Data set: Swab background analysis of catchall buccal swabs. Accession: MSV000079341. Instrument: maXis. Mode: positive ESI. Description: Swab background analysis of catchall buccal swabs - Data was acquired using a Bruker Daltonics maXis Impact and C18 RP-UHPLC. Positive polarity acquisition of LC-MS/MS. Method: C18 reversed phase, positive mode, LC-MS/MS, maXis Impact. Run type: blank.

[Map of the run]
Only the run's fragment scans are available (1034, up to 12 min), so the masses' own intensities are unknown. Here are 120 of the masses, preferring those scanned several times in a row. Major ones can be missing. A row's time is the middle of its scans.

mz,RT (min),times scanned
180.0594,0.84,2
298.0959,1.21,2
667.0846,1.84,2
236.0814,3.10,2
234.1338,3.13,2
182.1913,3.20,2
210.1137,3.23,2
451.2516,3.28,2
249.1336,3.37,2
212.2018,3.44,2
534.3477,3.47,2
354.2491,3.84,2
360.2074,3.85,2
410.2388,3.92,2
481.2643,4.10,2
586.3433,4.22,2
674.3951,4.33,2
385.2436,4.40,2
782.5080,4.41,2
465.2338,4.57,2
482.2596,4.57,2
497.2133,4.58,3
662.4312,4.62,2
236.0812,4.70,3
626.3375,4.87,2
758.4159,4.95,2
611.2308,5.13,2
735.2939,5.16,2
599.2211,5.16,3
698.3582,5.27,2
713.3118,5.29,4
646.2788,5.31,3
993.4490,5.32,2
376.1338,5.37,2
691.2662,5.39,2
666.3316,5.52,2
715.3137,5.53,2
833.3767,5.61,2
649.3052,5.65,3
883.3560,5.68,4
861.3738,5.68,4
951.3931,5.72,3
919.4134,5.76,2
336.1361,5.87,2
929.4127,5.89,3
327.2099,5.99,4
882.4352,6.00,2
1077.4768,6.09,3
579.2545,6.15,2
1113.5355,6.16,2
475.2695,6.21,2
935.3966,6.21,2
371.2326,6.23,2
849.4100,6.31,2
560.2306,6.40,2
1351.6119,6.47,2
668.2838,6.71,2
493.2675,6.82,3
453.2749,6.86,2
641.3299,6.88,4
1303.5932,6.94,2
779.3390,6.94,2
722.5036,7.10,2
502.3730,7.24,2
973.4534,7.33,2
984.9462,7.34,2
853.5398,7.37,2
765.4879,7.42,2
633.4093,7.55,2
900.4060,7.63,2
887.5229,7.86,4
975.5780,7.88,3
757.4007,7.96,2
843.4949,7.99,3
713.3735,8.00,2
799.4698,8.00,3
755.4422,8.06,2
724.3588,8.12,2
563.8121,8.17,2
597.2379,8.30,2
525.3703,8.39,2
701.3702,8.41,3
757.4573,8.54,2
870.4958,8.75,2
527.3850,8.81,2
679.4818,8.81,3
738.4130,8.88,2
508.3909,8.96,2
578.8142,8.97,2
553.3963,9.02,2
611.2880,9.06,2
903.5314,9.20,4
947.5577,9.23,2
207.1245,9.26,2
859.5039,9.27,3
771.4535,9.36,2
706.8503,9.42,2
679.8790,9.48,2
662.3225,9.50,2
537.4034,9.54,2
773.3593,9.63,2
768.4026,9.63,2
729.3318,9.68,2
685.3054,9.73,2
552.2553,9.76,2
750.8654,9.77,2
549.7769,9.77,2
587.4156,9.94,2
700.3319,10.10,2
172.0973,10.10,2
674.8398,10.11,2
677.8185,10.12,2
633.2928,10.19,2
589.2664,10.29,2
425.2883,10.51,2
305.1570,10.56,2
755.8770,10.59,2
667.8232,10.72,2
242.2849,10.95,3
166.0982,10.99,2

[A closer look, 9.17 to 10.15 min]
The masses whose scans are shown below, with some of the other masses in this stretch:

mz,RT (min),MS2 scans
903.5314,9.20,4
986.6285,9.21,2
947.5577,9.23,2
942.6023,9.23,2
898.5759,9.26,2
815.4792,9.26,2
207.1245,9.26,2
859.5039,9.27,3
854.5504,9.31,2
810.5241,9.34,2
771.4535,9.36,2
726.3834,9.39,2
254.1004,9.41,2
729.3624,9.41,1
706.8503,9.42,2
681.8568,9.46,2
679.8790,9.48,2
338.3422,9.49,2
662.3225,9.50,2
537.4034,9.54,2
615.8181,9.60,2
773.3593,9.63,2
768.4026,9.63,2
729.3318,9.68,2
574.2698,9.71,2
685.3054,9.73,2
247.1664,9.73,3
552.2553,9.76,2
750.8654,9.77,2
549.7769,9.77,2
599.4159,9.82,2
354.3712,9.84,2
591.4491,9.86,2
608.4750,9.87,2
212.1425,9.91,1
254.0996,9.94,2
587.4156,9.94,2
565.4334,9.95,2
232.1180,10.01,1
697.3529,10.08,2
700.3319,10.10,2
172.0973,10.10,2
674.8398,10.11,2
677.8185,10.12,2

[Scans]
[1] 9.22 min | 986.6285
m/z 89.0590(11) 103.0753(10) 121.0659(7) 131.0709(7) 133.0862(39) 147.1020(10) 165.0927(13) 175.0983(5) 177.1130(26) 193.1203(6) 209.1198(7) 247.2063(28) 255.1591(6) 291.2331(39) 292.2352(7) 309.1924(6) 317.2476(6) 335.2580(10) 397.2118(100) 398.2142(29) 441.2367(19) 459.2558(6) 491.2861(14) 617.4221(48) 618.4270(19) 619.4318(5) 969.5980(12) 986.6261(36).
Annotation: Losses from the precursor: NH3 to 969.5980. By mass alone: 89.0590 C4H9O2+.

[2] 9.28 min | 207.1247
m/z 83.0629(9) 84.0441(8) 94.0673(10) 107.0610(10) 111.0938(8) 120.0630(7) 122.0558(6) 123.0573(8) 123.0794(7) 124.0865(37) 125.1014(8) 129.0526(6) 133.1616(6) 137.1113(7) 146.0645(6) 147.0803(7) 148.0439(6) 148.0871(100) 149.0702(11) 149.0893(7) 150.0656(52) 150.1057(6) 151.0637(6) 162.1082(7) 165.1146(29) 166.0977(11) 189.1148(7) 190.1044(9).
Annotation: Losses from the precursor: C2H2O to 165.1146. Ranked ion formulas (unconfirmed): C10H15N4O+, score 0.71. If C10H15N4O+: peaks explained: 189.1148 C10H13N4+, 166.0977 C8H12N3O+, 165.1146 C8H13N4+, 150.0656 C7H8N3O+, 149.0702 C8H9N2O+, 148.0871 C8H10N3+, 124.0865 C6H10N3+, 123.0573 C6H7N2O+, 107.0610 C6H7N2+, 84.0441 C4H6NO+. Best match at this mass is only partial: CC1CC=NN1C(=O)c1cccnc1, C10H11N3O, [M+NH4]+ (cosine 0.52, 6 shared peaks).

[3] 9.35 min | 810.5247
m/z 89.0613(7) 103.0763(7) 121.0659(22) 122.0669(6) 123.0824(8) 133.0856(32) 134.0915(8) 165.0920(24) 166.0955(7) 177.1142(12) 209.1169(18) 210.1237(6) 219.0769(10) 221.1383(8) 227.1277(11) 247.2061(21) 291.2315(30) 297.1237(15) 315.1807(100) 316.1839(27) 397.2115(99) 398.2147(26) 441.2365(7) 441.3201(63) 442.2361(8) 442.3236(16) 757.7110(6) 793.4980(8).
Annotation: By mass alone: 123.0824 C8H11O+, 89.0613 C4H9O2+.

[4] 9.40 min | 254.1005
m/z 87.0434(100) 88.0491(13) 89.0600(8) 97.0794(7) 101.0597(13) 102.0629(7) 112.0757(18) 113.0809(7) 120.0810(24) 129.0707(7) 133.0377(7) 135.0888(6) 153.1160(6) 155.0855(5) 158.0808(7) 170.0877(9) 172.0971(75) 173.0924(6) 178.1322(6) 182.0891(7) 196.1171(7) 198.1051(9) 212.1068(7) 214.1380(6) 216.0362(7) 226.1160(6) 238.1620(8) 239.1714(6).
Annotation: By mass alone: 89.0600 C4H9O2+, 87.0434 C4H7O2+. Ranked ion formulas (unconfirmed): C12H16NO5+, score 0.21.

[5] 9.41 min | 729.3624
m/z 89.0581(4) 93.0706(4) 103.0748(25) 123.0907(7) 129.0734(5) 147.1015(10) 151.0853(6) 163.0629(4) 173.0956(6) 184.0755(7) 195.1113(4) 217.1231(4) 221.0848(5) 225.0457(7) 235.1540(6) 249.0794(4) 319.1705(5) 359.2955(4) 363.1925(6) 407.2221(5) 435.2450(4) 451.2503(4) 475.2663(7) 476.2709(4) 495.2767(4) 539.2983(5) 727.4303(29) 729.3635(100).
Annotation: By mass alone: 93.0706 C7H9+, 89.0581 C4H9O2+.

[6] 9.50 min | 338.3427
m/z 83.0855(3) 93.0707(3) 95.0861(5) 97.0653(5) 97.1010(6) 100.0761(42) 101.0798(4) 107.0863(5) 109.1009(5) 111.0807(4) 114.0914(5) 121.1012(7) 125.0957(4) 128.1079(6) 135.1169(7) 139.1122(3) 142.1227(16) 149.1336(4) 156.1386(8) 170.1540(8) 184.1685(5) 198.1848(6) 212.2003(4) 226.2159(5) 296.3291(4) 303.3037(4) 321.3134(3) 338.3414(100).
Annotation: C22H44NO+; most likely C22H43NO as [M+H]+. No structure assigned.
Fragment ions: 83.0855 = C6H11+ | 93.0707 = C7H9+ | 95.0861 = C7H11+ | 97.0653 = C6H9O+ | 97.1010 = C7H13+ | 100.0761 = C5H10NO+ | 107.0863 = C8H11+ | 109.1009 = C8H13+ | 111.0807 = C7H11O+ | 114.0914 = C6H12NO+ | 121.1012 = C9H13+ | 125.0957 = C8H13O+ | 128.1079 = C7H14NO+ | 135.1169 = C10H15+ | 139.1122 = C9H15O+ | 142.1227 = C8H16NO+ | 149.1336 = C11H17+ | 156.1386 = C9H18NO+ | 170.1540 = C10H20NO+ | 184.1685 = C11H22NO+ | 198.1848 = C12H24NO+ | 212.2003 = C13H26NO+ | 226.2159 = C14H28NO+ | 296.3291 = C20H42N+ loss of C2H2O | 303.3037 = C22H39+ loss of H2O + NH3 | 321.3134 = C22H41O+ loss of NH3 | 338.3414 = precursor

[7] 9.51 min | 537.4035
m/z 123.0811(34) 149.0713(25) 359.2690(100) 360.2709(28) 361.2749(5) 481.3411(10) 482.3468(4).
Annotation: Losses from the precursor: C4H8 to 481.3411. Ranked ion formulas (unconfirmed): C34H53N2O3+, score 0.31.

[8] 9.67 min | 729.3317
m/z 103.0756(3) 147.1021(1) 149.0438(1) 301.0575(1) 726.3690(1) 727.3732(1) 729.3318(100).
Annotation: Ranked ion formulas (unconfirmed): C35H53O16+, score 0.12.

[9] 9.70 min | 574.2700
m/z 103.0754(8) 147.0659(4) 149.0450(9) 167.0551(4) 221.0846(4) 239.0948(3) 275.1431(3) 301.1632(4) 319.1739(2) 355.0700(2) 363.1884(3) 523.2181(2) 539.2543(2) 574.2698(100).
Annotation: Reads as siloxane background ion.

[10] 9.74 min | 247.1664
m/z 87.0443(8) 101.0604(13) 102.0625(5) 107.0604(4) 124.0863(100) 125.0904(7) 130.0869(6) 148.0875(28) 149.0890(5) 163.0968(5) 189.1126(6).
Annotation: Best ion formula, uncertain: C12H19N6+. A better scan would help confirm this.
Fragment ions: 107.0604 = C6H7N2+ | 124.0863 = C6H10N3+ | 148.0875 = C8H10N3+ loss of C4H9N3 | 163.0968 = C8H11N4+ loss of C4H8N2 | 189.1126 = C10H13N4+ loss of C2H6N2

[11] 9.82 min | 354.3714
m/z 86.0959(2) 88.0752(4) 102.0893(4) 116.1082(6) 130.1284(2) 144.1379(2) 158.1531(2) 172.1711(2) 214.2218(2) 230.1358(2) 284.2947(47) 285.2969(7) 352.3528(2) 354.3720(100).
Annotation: C23H48NO+; most likely C23H47NO as [M+H]+. No structure assigned. Class: Fatty Acyls.
Fragment ions: 86.0959 = C5H12N+ | 88.0752 = C4H10NO+ | 116.1082 = C6H14NO+ | 144.1379 = C8H18NO+ | 158.1531 = C9H20NO+ | 172.1711 = C10H22NO+ | 284.2947 = C18H38NO+ loss of C5H10 | 354.3720 = precursor
Possible structures for C23H47NO [M+H]+ (probability): amylamine-C18:0, CCCCCCCCCCCCCCCCCC(=O)NCCCCC: 23% | N-(3-methylbutyl)octadecanamide, CCCCCCCCCCCCCCCCCC(=O)NCCC(C)C: 13% | CCCCCCCCCCCCCCCCCC(=O)NCC(C)CC (in silico): 9% | none of these: 55%

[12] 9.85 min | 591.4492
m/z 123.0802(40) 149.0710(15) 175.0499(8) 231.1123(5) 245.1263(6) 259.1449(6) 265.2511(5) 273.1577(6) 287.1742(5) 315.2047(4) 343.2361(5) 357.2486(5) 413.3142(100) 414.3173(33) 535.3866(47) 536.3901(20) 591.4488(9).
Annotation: C38H59N2O3+; most likely C38H58N2O3 as [M+H]+. No structure assigned.
Fragment ions: 123.0802 = C8H11O+ | 149.0710 = C8H9N2O+ | 175.0499 = C9H7N2O2+ | 231.1123 = C13H15N2O2+ | 245.1263 = C14H17N2O2+ | 259.1449 = C15H19N2O2+ | 265.2511 = C18H33O+ | 273.1577 = C16H21N2O2+ | 287.1742 = C17H23N2O2+ | 315.2047 = C19H27N2O2+ | 343.2361 = C21H31N2O2+ | 413.3142 = C26H41N2O2+ | 535.3866 = C34H51N2O3+ loss of C4H8 | 591.4488 = precursor

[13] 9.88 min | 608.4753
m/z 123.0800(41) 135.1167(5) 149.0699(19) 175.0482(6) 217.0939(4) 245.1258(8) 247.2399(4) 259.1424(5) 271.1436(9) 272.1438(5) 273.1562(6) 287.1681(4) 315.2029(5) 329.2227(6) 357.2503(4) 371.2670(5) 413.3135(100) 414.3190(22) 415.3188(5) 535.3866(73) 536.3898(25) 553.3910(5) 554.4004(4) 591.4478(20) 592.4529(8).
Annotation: Appears at about the same time as scan 12, and together they fit one molecule, C38H58N2O3, as [M+H]+ there and [M+NH4]+ here. So this ion is probably C38H62N3O3+.
Fragment ions: 123.0800 = C8H11O+ | 135.1167 = C10H15+ | 149.0699 = C8H9N2O+ | 259.1424 = C15H19N2O2+ | 271.1436 = C16H19N2O2+ | 272.1438 = C20H18N+ | 329.2227 = C20H29N2O2+ | 357.2503 = C22H33N2O2+ | 371.2670 = C23H35N2O2+ | 413.3135 = C26H41N2O2+ | 415.3188 = C27H43O3+ | 535.3866 = C34H51N2O3+ loss of C4H11N | 591.4478 = C38H59N2O3+ loss of NH3

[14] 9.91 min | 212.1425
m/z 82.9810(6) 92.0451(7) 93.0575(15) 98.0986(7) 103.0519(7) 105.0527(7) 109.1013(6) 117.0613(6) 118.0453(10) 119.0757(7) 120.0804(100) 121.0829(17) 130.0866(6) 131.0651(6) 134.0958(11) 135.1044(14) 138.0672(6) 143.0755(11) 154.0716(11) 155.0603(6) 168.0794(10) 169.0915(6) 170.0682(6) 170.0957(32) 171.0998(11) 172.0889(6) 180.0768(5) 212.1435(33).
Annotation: C15H18N+; most likely C15H17N as [M+H]+. No structure assigned. Class: Benzene and substituted derivatives.
Fragment ions: 109.1013 = C8H13+ | 120.0804 = C8H10N+ loss of C7H8 | 134.0958 = C9H12N+ loss of C6H6 | 168.0794 = C12H10N+ loss of C3H8 | 170.0957 = C12H12N+ loss of C3H6 | 212.1435 = precursor
Possible structures for C15H17N [M+H]+ (probability): N-phenyl-4-propan-2-ylaniline, CC(C)c1ccc(Nc2ccccc2)cc1: 37% | N-phenyl-3-propan-2-ylaniline, CC(C)c1cccc(Nc2ccccc2)c1: 4% | none of these: 59%

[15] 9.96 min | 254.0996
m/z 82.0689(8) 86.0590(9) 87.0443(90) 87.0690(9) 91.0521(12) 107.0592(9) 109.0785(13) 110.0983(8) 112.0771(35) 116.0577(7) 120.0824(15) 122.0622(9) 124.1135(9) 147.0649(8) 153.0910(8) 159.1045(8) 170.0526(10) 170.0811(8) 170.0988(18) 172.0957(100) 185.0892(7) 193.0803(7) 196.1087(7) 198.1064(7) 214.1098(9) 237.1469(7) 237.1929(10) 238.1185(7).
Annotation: Best ion formula, uncertain: C10H17NNaO5+. Another ion of the same compound would help confirm this.
Fragment ions: 86.0590 = C4H8NO+ | 87.0443 = C4H7O2+ | 110.0983 = C7H12N+ | 112.0771 = C6H10NO+ | 120.0824 = C8H10N+ | 124.1135 = C8H14N+ | 147.0649 = C6H11O4+ | 153.0910 = C9H13O2+ | 170.0811 = C8H12NO3+ loss of C2H5NaO2 | 214.1098 = C10H16NO4+ loss of HNaO

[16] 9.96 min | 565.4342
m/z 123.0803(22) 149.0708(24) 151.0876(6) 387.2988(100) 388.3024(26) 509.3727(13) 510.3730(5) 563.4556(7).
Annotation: Losses from the precursor: C4H8 to 509.3727. Ranked ion formulas (unconfirmed): C36H57N2O3+, score 0.21.

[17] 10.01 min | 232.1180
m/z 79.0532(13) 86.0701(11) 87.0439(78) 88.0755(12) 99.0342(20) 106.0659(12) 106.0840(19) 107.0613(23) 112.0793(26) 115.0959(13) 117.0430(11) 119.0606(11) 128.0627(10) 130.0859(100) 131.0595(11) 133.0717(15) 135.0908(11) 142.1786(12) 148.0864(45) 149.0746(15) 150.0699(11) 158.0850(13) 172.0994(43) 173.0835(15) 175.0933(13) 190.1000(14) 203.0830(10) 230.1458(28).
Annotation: Best ion formula, uncertain: C10H18NO5+. A better scan would help confirm this. Much of the strong signal is not assigned to this ion.

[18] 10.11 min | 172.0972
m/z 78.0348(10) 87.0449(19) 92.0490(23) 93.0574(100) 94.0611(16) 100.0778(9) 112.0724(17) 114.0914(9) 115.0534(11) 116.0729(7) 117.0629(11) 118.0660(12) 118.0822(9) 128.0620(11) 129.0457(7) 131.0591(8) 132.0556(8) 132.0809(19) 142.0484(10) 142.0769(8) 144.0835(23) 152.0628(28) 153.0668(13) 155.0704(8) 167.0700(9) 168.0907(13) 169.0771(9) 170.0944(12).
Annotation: Best ion formula, uncertain: C8H14NO3+.

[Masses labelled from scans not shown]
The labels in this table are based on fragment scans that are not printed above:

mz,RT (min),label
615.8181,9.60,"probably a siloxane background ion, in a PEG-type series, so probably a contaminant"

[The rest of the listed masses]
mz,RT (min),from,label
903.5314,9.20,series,"probably an ethoxylated polymer, one of a series 44.026 Da apart in neutral mass"
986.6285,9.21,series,"probably an ethoxylated polymer, one of a series 44.026 Da apart in neutral mass"
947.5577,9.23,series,"probably an ethoxylated polymer, one of a series 44.026 Da apart in neutral mass"
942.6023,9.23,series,"probably an ethoxylated polymer, one of a series 44.026 Da apart in neutral mass"
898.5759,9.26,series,"probably an ethoxylated polymer, one of a series 44.026 Da apart in neutral mass"
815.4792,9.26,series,"probably an ethoxylated polymer, one of a series 44.026 Da apart in neutral mass"
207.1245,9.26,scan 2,unlabelled
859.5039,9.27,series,"probably an ethoxylated polymer, one of a series 44.026 Da apart in neutral mass"
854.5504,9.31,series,"probably an ethoxylated polymer, one of a series 44.026 Da apart in neutral mass"
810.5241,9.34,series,"probably an ethoxylated polymer, one of a series 44.026 Da apart in neutral mass"
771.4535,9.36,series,"probably an ethoxylated polymer, one of a series 44.026 Da apart in neutral mass"
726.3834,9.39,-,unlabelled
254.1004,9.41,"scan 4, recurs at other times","unlabelled (perhaps background, or a peak's tail)"
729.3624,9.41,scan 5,unlabelled
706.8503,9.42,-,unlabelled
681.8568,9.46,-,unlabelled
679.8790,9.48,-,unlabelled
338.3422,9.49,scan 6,probably C22H43NO [M+H]+
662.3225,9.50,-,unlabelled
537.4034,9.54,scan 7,unlabelled
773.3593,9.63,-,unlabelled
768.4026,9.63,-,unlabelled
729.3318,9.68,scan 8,unlabelled
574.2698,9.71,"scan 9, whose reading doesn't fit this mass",unlabelled
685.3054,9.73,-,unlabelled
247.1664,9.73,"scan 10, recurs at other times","tentatively C12H19N6+ (perhaps background, or a peak's tail)"
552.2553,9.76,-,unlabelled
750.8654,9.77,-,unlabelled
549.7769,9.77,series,"probably an ethoxylated polymer, one of a series 44.026 Da apart in neutral mass"
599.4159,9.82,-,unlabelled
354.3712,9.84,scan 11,probably C23H47NO [M+H]+
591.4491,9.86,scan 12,probably C38H58N2O3 [M+H]+
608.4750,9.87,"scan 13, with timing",probably [M+NH4]+ of the molecule that gives 591.4491 (C38H58N2O3)
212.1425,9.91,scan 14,probably C15H17N [M+H]+
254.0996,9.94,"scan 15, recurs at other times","tentatively C10H17NNaO5+ (perhaps background, or a peak's tail)"
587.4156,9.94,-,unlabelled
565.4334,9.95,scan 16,unlabelled
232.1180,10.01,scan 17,tentatively C10H18NO5+ (the spectrum may be mixed)
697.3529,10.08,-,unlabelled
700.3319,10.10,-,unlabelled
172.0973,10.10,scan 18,tentatively C8H14NO3+
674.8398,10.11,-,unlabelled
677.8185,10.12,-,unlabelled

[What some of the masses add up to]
- At 9.86 min, 2 masses probably come from one molecule, C38H58N2O3: 591.4491 [M+H]+ and 608.4750 [M+NH4]+.